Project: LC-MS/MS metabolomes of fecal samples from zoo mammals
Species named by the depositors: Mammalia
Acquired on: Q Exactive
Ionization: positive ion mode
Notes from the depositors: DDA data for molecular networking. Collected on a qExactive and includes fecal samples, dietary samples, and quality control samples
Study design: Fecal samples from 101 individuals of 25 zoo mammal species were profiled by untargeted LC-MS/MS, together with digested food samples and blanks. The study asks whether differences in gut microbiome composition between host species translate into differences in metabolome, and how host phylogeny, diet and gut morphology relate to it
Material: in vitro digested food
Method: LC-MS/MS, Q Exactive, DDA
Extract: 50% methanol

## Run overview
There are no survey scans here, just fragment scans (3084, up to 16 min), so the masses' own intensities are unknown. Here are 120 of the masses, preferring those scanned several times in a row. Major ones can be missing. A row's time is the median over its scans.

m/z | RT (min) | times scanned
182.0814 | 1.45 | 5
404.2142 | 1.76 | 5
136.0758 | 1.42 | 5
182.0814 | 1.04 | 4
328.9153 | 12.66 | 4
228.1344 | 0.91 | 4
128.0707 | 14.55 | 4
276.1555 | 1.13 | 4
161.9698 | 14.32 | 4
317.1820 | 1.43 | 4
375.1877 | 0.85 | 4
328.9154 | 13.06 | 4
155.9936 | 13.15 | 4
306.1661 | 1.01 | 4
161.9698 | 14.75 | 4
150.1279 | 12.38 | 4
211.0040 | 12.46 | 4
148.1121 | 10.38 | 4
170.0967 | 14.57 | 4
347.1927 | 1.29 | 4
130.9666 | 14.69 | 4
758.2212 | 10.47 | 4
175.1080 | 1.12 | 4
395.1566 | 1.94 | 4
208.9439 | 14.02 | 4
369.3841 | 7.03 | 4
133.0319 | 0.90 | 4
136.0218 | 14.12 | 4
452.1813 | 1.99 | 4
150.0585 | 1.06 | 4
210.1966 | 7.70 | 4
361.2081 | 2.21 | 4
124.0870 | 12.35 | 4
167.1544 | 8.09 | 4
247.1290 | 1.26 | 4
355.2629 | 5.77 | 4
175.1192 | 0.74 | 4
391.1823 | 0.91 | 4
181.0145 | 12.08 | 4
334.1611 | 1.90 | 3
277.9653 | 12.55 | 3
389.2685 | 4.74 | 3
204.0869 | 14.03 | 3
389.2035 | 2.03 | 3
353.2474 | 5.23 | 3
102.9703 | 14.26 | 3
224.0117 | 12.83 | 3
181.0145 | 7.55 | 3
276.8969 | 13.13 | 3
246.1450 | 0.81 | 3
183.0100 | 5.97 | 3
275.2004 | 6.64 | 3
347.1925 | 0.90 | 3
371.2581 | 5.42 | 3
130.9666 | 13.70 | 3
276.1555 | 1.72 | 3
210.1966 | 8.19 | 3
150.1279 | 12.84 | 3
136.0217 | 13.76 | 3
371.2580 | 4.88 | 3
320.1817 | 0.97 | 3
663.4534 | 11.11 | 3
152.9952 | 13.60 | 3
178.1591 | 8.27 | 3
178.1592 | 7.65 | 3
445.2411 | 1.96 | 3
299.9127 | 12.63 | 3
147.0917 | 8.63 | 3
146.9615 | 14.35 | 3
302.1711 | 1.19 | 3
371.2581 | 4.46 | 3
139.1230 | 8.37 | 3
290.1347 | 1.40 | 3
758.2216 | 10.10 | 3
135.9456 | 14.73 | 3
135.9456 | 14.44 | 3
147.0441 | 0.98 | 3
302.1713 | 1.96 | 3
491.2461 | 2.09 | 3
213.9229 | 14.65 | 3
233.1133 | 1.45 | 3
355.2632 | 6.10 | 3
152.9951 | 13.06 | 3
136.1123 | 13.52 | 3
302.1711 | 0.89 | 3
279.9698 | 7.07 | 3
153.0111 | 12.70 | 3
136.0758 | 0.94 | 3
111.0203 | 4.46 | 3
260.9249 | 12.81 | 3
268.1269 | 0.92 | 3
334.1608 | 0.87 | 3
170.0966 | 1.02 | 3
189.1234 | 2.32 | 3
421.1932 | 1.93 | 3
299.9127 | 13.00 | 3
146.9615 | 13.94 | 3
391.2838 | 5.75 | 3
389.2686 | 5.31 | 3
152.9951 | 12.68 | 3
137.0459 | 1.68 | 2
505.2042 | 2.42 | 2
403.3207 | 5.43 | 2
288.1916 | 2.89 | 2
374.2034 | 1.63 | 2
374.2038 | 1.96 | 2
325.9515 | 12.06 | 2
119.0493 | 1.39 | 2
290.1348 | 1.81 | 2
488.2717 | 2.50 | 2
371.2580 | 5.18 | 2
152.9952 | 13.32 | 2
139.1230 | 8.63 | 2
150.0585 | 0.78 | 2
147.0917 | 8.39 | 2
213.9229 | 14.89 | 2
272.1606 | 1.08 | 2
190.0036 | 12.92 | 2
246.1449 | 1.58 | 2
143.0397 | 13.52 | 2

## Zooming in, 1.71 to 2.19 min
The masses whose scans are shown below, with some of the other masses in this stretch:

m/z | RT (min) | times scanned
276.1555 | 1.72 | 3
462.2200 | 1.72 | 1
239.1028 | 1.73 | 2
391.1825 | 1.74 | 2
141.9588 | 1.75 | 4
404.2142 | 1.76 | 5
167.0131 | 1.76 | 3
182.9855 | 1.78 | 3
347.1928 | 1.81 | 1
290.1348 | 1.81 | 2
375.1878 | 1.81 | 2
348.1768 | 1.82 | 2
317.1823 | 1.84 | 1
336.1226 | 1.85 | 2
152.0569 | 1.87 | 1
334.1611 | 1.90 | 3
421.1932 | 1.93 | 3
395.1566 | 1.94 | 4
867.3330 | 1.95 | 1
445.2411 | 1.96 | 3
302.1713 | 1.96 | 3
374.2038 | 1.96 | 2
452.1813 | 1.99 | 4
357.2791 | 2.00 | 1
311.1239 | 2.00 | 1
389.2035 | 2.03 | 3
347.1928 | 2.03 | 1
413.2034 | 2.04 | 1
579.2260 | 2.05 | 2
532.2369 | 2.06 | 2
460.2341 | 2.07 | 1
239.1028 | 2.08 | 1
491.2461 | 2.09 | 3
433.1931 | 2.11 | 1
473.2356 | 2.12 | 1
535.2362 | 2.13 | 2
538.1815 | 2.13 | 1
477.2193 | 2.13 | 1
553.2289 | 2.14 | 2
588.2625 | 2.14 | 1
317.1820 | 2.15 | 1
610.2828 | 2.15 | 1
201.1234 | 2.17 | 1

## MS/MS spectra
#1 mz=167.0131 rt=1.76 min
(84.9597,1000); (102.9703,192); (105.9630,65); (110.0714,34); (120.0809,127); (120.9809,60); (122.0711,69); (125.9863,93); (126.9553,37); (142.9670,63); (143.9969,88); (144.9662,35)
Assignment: Probably not a sample metabolite as such: calcium adduct ion, CaC5H7N2O2+.

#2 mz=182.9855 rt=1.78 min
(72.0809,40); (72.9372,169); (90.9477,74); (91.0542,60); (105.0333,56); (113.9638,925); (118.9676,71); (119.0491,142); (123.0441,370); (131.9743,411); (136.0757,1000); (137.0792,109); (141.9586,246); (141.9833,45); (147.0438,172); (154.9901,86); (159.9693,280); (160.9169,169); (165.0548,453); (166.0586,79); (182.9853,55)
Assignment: Probably not a sample metabolite as such: iron adduct ion, FeC5H7N2O2+.

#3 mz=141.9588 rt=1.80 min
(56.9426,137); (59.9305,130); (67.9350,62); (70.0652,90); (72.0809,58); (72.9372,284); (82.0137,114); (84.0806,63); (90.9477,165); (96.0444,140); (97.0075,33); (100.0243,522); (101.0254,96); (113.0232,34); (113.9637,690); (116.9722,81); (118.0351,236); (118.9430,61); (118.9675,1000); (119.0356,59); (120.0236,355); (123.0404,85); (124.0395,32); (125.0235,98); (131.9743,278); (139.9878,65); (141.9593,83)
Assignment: Reads as inorganic or metal-containing ion.

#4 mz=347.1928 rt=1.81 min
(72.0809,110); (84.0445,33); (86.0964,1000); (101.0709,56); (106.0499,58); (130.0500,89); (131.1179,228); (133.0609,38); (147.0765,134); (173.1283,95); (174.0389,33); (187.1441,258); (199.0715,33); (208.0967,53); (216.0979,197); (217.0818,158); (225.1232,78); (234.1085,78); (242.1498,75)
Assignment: [M+H]+ of C14H26N4O6; a weak lead is Ile-Gln-Ser, CCC(C)C(N)C(=O)NC(CCC(N)=O)C(=O)NC(CO)C(=O)O or something close to it. Likely class: Polypeptides.
Possible structures for C14H26N4O6 [M+H]+ (probability): Ile-Gln-Ser, CCC(C)C(N)C(=O)NC(CCC(N)=O)C(=O)NC(CO)C(=O)O: 0.13 | Leu-Gln-Ser, CC(C)CC(N)C(=O)NC(CCC(N)=O)C(=O)NC(CO)C(=O)O: 0.12 | other: 0.75
Peak assignments: 72.0809 C4H10N+ | 86.0964 C5H12N+ | 101.0709 C4H9N2O+ | 106.0499 C3H8NO3+ | 130.0500 C5H8NO3+ | 131.1179 C6H15N2O+ | 147.0765 C5H11N2O3+ | 173.1283 C8H17N2O2+ | 187.1441 C9H19N2O2+ | 208.0967 C11H14NO3+ | 216.0979 C8H14N3O4+ | 217.0818 C8H13N2O5+ | 225.1232 C11H17N2O3+ | 234.1085 C8H16N3O5+ | 242.1498 C11H20N3O3+

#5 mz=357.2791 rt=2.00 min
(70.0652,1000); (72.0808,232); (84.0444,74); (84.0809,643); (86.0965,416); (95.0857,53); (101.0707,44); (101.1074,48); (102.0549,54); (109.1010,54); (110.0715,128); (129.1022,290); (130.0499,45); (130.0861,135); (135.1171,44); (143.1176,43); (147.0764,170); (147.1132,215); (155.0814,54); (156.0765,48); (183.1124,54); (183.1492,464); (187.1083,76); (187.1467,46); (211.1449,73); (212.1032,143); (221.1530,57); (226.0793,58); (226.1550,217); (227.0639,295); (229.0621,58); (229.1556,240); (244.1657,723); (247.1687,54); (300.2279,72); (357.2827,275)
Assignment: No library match. No formula scored well. Small ions: 155.0814 C7H11N2O2+, 147.1132 C6H15N2O2+, 147.0764 C5H11N2O3+, 130.0861 C6H12NO2+, 129.1022 C6H13N2O+, 110.0715 C5H8N3+, 109.1010 C8H13+, 102.0549 C4H8NO2+, 95.0857 C7H11+, 86.0965 C5H12N+, 84.0809 C5H10N+, 84.0444 C4H6NO+, 72.0808 C4H10N+, 70.0652 C4H8N+.

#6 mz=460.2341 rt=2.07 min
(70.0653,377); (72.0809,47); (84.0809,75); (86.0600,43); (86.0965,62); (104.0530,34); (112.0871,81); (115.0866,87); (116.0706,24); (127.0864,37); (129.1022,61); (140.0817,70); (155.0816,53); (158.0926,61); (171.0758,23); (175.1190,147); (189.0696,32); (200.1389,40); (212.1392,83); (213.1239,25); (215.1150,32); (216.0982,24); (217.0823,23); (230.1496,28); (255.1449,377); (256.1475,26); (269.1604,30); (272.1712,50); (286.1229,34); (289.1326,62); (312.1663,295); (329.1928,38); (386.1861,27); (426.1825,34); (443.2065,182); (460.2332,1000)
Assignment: Likely formula C18H33N7O5S ([M+H]+, ion C18H34N7O5S+).
Possible structures for C18H33N7O5S [M+H]+ (probability): CSCCC(N)C(=O)NCC(=O)N1CCCC1C(=O)NC(CCCNC(=N)N)C(=O)O (in silico): 0.14 | CSCCC(NC(=O)CN)C(=O)N1CCCC1C(=O)NC(CCCN=C(N)N)C(=O)O: 0.03 | other: 0.83
Peak assignments: 70.0653 C4H8N+ | 72.0809 C4H10N+ | 84.0809 C5H10N+ | 86.0600 C4H8NO+ | 86.0965 C5H12N+ | 104.0530 C4H10NS+ | 112.0871 C5H10N3+ | 115.0866 C5H11N2O+ | 116.0706 C5H10NO2+ | 127.0864 C6H11N2O+ | 129.1022 C6H13N2O+ | 140.0817 C6H10N3O+ | 155.0816 C7H11N2O2+ | 158.0926 C6H12N3O2+ | 171.0758 C7H11N2O3+ | 175.1190 C6H15N4O2+ | 200.1389 C9H18N3O2+ | 212.1392 C10H18N3O2+ | 213.1239 C10H17N2O3+ | 216.0982 C8H14N3O4+ | 230.1496 C10H20N3O3+ | 255.1449 C11H19N4O3+ | 269.1604 C12H21N4O3+ | 272.1712 C11H22N5O3+ | 286.1229 C12H20N3O3S+ | 289.1326 C11H21N4O3S+ | 312.1663 C13H22N5O4+ | 329.1928 C13H25N6O4+ | 386.1861 C16H28N5O4S+ (loss of C2H6N2O) | 443.2065 C18H31N6O5S+ (loss of NH3) | 460.2332 precursor

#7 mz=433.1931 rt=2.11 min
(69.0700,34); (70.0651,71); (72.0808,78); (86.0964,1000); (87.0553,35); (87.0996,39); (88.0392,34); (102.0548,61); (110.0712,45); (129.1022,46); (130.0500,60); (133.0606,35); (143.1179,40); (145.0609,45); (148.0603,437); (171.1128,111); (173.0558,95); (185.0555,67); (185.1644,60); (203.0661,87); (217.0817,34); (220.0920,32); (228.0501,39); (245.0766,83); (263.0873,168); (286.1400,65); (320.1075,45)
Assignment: Likely formula C17H28N4O9 ([M+H]+, ion C17H29N4O9+). Likely class: Polypeptides.
Possible structures for C17H28N4O9 [M+H]+ (probability): CCC(C)C(N)C(=O)NCC(=O)NC(CC(=O)O)C(=O)NC(CCC(=O)O)C(=O)O (in silico): 0.12 | other: 0.88
Peak assignments: 70.0651 C4H8N+ | 72.0808 C4H10N+ | 86.0964 C5H12N+ | 102.0548 C4H8NO2+ | 110.0712 C5H8N3+ | 129.1022 C6H13N2O+ | 130.0500 C5H8NO3+ | 145.0609 C5H9N2O3+ | 148.0603 C5H10NO4+ | 171.1128 C8H15N2O2+ | 173.0558 C6H9N2O4+ | 185.0555 C7H9N2O4+ | 185.1644 C10H21N2O+ | 203.0661 C7H11N2O5+ | 245.0766 C9H13N2O6+ | 263.0873 C9H15N2O7+ | 286.1400 C12H20N3O5+

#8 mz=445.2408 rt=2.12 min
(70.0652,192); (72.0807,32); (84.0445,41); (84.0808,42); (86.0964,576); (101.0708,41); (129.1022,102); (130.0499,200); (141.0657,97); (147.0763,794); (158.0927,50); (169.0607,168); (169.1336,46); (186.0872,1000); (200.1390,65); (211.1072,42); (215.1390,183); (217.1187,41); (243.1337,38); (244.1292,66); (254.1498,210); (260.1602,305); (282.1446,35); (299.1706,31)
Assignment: Likely formula C18H32N6O7 ([M+H]+, ion C18H33N6O7+). Likely class: Polypeptides.
Peak assignments: 70.0652 C4H8N+ | 84.0445 C4H6NO+ | 84.0808 C5H10N+ | 86.0964 C5H12N+ | 101.0708 C4H9N2O+ | 129.1022 C6H13N2O+ | 130.0499 C5H8NO3+ | 141.0657 C6H9N2O2+ | 147.0763 C5H11N2O3+ | 158.0927 C6H12N3O2+ | 169.0607 C7H9N2O3+ | 169.1336 C9H17N2O+ | 186.0872 C7H12N3O3+ | 200.1390 C9H18N3O2+ | 211.1072 C10H15N2O3+ | 215.1390 C10H19N2O3+ | 244.1292 C10H18N3O4+ | 254.1498 C12H20N3O3+ | 260.1602 C11H22N3O4+

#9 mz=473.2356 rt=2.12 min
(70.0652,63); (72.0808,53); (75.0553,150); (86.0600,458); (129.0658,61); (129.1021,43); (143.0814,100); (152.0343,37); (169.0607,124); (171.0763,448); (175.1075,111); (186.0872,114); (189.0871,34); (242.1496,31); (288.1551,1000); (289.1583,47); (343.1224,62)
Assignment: Likely formula C19H32N6O8 ([M+H]+, ion C19H33N6O8+). Likely class: Carboxylic acids and derivatives.
Possible structures for C19H32N6O8 [M+H]+ (probability): CC(C)C(NC(=O)CNC(=O)C1CC(O)CN1C(=O)C(CCC(N)=O)NC(=O)CN)C(=O)O (in silico): 0.17 | other: 0.83
Peak assignments: 70.0652 C4H8N+ | 72.0808 C4H10N+ | 75.0553 C2H7N2O+ | 86.0600 C4H8NO+ | 129.0658 C5H9N2O2+ | 129.1021 C6H13N2O+ | 143.0814 C6H11N2O2+ | 169.0607 C7H9N2O3+ | 171.0763 C7H11N2O3+ | 175.1075 C7H15N2O3+ | 186.0872 C7H12N3O3+ | 288.1551 C12H22N3O5+

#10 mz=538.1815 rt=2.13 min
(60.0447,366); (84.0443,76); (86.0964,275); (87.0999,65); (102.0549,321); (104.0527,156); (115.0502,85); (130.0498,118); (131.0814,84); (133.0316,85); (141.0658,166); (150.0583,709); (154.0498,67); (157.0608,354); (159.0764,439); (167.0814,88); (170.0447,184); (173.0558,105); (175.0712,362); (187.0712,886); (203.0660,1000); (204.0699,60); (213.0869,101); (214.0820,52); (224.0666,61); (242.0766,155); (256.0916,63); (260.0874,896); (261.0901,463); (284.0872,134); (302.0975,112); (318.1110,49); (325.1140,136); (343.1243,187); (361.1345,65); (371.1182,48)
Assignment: Likely formula C19H31N5O11S ([M+H]+, ion C19H32N5O11S+). Likely class: Polypeptides.
Possible structures for C19H31N5O11S [M+H]+ (probability): CSCCC(NC(=O)C(CCC(=O)O)NC(=O)CNC(=O)C(CC(=O)O)NC(=O)C(N)CO)C(=O)O (in silico): 0.19 | other: 0.81
Peak assignments: 60.0447 C2H6NO+ | 84.0443 C4H6NO+ | 86.0964 C5H12N+ | 102.0549 C4H8NO2+ | 104.0527 C4H10NS+ | 115.0502 C4H7N2O2+ | 130.0498 C5H8NO3+ | 131.0814 C5H11N2O2+ | 133.0316 C5H9O2S+ | 141.0658 C6H9N2O2+ | 150.0583 C5H12NO2S+ | 154.0498 C7H8NO3+ | 157.0608 C6H9N2O3+ | 159.0764 C6H11N2O3+ | 167.0814 C8H11N2O2+ | 170.0447 C7H8NO4+ | 173.0558 C6H9N2O4+ | 175.0712 C6H11N2O4+ | 187.0712 C7H11N2O4+ | 203.0660 C7H11N2O5+ | 213.0869 C9H13N2O4+ | 214.0820 C8H12N3O4+ | 224.0666 C9H10N3O4+ | 242.0766 C9H12N3O5+ | 260.0874 C9H14N3O6+ | 284.0872 C11H14N3O6+ | 302.0975 C11H16N3O7+ | 318.1110 C12H20N3O5S+ | 361.1345 C13H21N4O8+ | 371.1182 C18H19N4O3S+

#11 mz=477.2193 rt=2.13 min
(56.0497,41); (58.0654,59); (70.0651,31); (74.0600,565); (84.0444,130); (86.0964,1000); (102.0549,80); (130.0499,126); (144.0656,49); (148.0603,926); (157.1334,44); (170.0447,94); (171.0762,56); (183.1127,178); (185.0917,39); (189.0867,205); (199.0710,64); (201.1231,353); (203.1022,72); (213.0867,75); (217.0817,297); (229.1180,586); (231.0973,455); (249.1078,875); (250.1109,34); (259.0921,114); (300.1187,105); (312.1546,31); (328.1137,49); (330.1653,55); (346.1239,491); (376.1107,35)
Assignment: Likely formula C19H32N4O10 ([M+H]+, ion C19H33N4O10+). Likely class: Polypeptides.
Possible structures for C19H32N4O10 [M+H]+ (probability): CC(C)CC(N)C(=O)NC(CC(=O)O)C(=O)NC(C(=O)NC(CCC(=O)O)C(=O)O)C(C)O (in silico): 0.15 | other: 0.85
Peak assignments: 56.0497 C3H6N+ | 58.0654 C3H8N+ | 74.0600 C3H8NO+ | 84.0444 C4H6NO+ | 86.0964 C5H12N+ | 102.0549 C4H8NO2+ | 130.0499 C5H8NO3+ | 144.0656 C6H10NO3+ | 148.0603 C5H10NO4+ | 157.1334 C8H17N2O+ | 170.0447 C7H8NO4+ | 171.0762 C7H11N2O3+ | 183.1127 C9H15N2O2+ | 189.0867 C7H13N2O4+ | 199.0710 C8H11N2O4+ | 201.1231 C9H17N2O3+ | 203.1022 C8H15N2O4+ | 213.0867 C9H13N2O4+ | 217.0817 C8H13N2O5+ | 229.1180 C10H17N2O4+ | 231.0973 C9H15N2O5+ | 249.1078 C9H17N2O6+ | 259.0921 C10H15N2O6+ | 300.1187 C12H18N3O6+ | 328.1137 C13H18N3O7+ | 330.1653 C14H24N3O6+ | 346.1239 C13H20N3O8+

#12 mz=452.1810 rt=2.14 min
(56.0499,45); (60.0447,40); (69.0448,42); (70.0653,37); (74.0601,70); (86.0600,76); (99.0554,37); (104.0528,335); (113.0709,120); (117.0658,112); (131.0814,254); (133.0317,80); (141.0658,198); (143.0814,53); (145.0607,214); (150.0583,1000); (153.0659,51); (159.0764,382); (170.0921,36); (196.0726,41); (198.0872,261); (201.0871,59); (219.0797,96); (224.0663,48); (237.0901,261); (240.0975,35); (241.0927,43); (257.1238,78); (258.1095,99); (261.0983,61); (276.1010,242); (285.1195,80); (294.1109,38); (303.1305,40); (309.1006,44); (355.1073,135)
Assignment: Likely formula C16H29N5O8S ([M+H]+, ion C16H30N5O8S+). Likely class: Polypeptides.
Peak assignments: 56.0499 C3H6N+ | 69.0448 C3H5N2+ | 74.0601 C3H8NO+ | 86.0600 C4H8NO+ | 104.0528 C4H10NS+ | 113.0709 C5H9N2O+ | 117.0658 C4H9N2O2+ | 131.0814 C5H11N2O2+ | 133.0317 C5H9O2S+ | 141.0658 C6H9N2O2+ | 143.0814 C6H11N2O2+ | 145.0607 C5H9N2O3+ | 150.0583 C5H12NO2S+ | 153.0659 C7H9N2O2+ | 159.0764 C6H11N2O3+ | 198.0872 C8H12N3O3+ | 201.0871 C8H13N2O4+ | 224.0663 C9H10N3O4+ | 276.1010 C10H18N3O4S+ | 285.1195 C11H17N4O5+ | 303.1305 C11H19N4O6+ | 355.1073 C14H19N4O5S+

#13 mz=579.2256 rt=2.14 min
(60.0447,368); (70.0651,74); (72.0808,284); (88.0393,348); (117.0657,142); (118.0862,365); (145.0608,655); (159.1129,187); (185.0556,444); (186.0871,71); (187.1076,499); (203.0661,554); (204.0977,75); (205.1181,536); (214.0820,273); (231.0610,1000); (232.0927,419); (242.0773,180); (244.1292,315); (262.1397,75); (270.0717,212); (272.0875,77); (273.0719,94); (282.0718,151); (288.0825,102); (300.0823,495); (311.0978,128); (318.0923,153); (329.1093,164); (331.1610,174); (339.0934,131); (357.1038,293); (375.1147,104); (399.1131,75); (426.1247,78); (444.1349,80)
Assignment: Likely formula C21H34N6O13 ([M+H]+, ion C21H35N6O13+). Likely class: Polypeptides.
Possible structures for C21H34N6O13 [M+H]+ (probability): CC(C)C(NC(=O)C(CO)NC(=O)CNC(=O)C(CO)NC(=O)C(CC(=O)O)NC(=O)C(N)CC(=O)O)C(=O)O (in silico): 0.17 | other: 0.83
Peak assignments: 60.0447 C2H6NO+ | 70.0651 C4H8N+ | 72.0808 C4H10N+ | 88.0393 C3H6NO2+ | 117.0657 C4H9N2O2+ | 118.0862 C5H12NO2+ | 145.0608 C5H9N2O3+ | 159.1129 C7H15N2O2+ | 185.0556 C7H9N2O4+ | 186.0871 C7H12N3O3+ | 187.1076 C8H15N2O3+ | 203.0661 C7H11N2O5+ | 204.0977 C7H14N3O4+ | 205.1181 C8H17N2O4+ | 214.0820 C8H12N3O4+ | 231.0610 C8H11N2O6+ | 232.0927 C8H14N3O5+ | 242.0773 C9H12N3O5+ | 244.1292 C10H18N3O4+ | 262.1397 C10H20N3O5+ | 270.0717 C10H12N3O6+ | 272.0875 C10H14N3O6+ | 273.0719 C10H13N2O7+ | 282.0718 C11H12N3O6+ | 288.0825 C10H14N3O7+ | 300.0823 C11H14N3O7+ | 318.0923 C11H16N3O8+ | 329.1093 C12H17N4O7+ | 339.0934 C13H15N4O7+ | 375.1147 C13H19N4O9+ | 399.1131 C14H23O13+ | 426.1247 C15H24NO13+ | 444.1349 C16H22N5O10+

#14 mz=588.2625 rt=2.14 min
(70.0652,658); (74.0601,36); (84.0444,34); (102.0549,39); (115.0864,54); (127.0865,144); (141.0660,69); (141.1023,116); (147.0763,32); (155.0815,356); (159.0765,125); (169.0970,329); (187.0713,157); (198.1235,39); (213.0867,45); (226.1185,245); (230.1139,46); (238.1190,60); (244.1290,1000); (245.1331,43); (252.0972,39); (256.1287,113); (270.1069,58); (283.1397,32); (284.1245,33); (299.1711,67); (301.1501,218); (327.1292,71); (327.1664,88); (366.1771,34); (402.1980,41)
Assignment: Ion formula probably C23H38N7O11+.
Peak assignments: 70.0652 C4H8N+ | 115.0864 C5H11N2O+ | 127.0865 C6H11N2O+ | 141.0660 C6H9N2O2+ | 141.1023 C7H13N2O+ | 155.0815 C7H11N2O2+ | 159.0765 C6H11N2O3+ | 169.0970 C8H13N2O2+ | 187.0713 C7H11N2O4+ | 213.0867 C9H13N2O4+ | 226.1185 C10H16N3O3+ | 238.1190 C11H16N3O3+ | 244.1290 C10H18N3O4+ | 256.1287 C11H18N3O4+ | 299.1711 C13H23N4O4+ | 327.1664 C14H23N4O5+

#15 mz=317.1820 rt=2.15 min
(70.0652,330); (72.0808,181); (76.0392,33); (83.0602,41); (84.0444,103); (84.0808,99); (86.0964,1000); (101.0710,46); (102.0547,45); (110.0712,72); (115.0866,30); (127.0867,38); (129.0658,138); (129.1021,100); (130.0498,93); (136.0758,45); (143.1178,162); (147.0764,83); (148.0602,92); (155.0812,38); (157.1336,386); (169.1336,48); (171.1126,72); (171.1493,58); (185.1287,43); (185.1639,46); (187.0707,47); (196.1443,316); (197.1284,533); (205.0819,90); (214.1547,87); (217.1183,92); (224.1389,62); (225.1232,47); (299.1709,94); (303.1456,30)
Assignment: Likely formula C13H24N4O5 ([M+H]+, ion C13H25N4O5+).
Peak assignments: 70.0652 C4H8N+ | 72.0808 C4H10N+ | 83.0602 C4H7N2+ | 84.0444 C4H6NO+ | 84.0808 C5H10N+ | 86.0964 C5H12N+ | 101.0710 C4H9N2O+ | 102.0547 C4H8NO2+ | 110.0712 C5H8N3+ | 129.0658 C5H9N2O2+ | 129.1021 C6H13N2O+ | 130.0498 C5H8NO3+ | 136.0758 C8H10NO+ | 143.1178 C7H15N2O+ | 147.0764 C5H11N2O3+ | 148.0602 C5H10NO4+ | 157.1336 C8H17N2O+ | 169.1336 C9H17N2O+ | 171.1126 C8H15N2O2+ | 171.1493 C9H19N2O+ | 185.1287 C9H17N2O2+ | 185.1639 C10H21N2O+ | 187.0707 C7H11N2O4+ | 196.1443 C10H18N3O+ | 197.1284 C10H17N2O2+ | 205.0819 C7H13N2O5+ | 214.1547 C10H20N3O2+ | 217.1183 C9H17N2O4+ | 224.1389 C11H18N3O2+ (loss of C2H7NO3) | 225.1232 C11H17N2O3+ (loss of C2H8N2O2) | 299.1709 C13H23N4O4+ (loss of H2O)

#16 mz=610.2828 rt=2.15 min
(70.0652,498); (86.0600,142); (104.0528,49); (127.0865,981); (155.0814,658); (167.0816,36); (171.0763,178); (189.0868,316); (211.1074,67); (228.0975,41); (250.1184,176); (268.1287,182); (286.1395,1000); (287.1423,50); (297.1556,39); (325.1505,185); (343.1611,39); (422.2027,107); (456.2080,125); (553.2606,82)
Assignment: [M+H]+ of C26H39N7O10; a weak lead is NCC(=O)N1CCCC1C(=O)N1CC(O)CC1C(=O)NCC(=O)N1CCCC1C(=O)N1CC(O)CC1C(=O)NCC(=O)O or something close to it.
Peak assignments: 70.0652 C4H8N+ | 86.0600 C4H8NO+ | 127.0865 C6H11N2O+ | 155.0814 C7H11N2O2+ | 171.0763 C7H11N2O3+ | 189.0868 C7H13N2O4+ | 211.1074 C10H15N2O3+ | 228.0975 C9H14N3O4+ | 250.1184 C12H16N3O3+ | 268.1287 C12H18N3O4+ | 286.1395 C12H20N3O5+ | 325.1505 C14H21N4O5+ | 456.2080 C19H30N5O8+ | 553.2606 C24H37N6O9+ (loss of C2H3NO)

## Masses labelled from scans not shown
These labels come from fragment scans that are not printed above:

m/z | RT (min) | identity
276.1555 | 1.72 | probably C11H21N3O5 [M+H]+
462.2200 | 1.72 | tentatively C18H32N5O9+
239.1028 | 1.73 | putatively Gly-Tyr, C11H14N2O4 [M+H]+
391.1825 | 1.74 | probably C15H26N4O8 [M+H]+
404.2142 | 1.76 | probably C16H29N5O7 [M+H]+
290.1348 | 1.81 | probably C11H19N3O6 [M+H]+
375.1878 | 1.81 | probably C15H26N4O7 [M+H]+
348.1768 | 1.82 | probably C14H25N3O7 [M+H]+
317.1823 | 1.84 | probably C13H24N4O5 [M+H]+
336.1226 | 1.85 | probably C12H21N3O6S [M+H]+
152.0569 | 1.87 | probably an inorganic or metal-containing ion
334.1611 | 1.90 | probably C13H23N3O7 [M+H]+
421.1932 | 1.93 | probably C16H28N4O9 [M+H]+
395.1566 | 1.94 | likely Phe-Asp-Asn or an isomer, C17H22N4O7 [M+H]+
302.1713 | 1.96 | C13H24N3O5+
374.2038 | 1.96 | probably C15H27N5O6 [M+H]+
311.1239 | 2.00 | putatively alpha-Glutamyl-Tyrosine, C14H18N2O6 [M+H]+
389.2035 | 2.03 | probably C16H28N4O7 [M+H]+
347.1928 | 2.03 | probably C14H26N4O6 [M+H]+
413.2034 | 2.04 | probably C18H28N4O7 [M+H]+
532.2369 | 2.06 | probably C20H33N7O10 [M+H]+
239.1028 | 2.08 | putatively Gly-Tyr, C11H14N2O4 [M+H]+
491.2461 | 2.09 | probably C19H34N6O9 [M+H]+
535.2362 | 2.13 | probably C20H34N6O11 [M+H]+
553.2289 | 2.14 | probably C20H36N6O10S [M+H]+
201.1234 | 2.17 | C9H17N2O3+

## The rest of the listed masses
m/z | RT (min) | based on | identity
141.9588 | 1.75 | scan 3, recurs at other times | probably an inorganic or metal-containing ion (perhaps background, or a peak's tail)
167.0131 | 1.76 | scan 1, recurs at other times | probably a calcium adduct ion (perhaps background, or a peak's tail)
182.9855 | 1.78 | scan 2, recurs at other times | probably an iron adduct ion (perhaps background, or a peak's tail)
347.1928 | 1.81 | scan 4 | tentatively Ile-Gln-Ser or an isomer, C14H26N4O6 [M+H]+
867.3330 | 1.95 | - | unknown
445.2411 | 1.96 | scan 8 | probably C18H32N6O7 [M+H]+
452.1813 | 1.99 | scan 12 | probably C16H29N5O8S [M+H]+
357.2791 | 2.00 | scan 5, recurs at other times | unknown (perhaps background, or a peak's tail)
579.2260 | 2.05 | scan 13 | probably C21H34N6O13 [M+H]+
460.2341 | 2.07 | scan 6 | probably C18H33N7O5S [M+H]+
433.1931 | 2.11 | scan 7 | probably C17H28N4O9 [M+H]+
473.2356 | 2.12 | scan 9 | probably C19H32N6O8 [M+H]+
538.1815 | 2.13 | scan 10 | probably C19H31N5O11S [M+H]+
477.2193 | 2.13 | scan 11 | probably C19H32N4O10 [M+H]+
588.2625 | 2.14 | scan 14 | tentatively C23H38N7O11+
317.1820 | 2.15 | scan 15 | probably C13H24N4O5 [M+H]+
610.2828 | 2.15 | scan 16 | tentatively NCC(=O)N1CCCC1C(=O)N1CC(O)CC1C(=O)NCC(=O)N1CCCC1C(=O)N1CC(O)CC1C(=O)NCC(=O)O or an isomer, C26H39N7O10 [M+H]+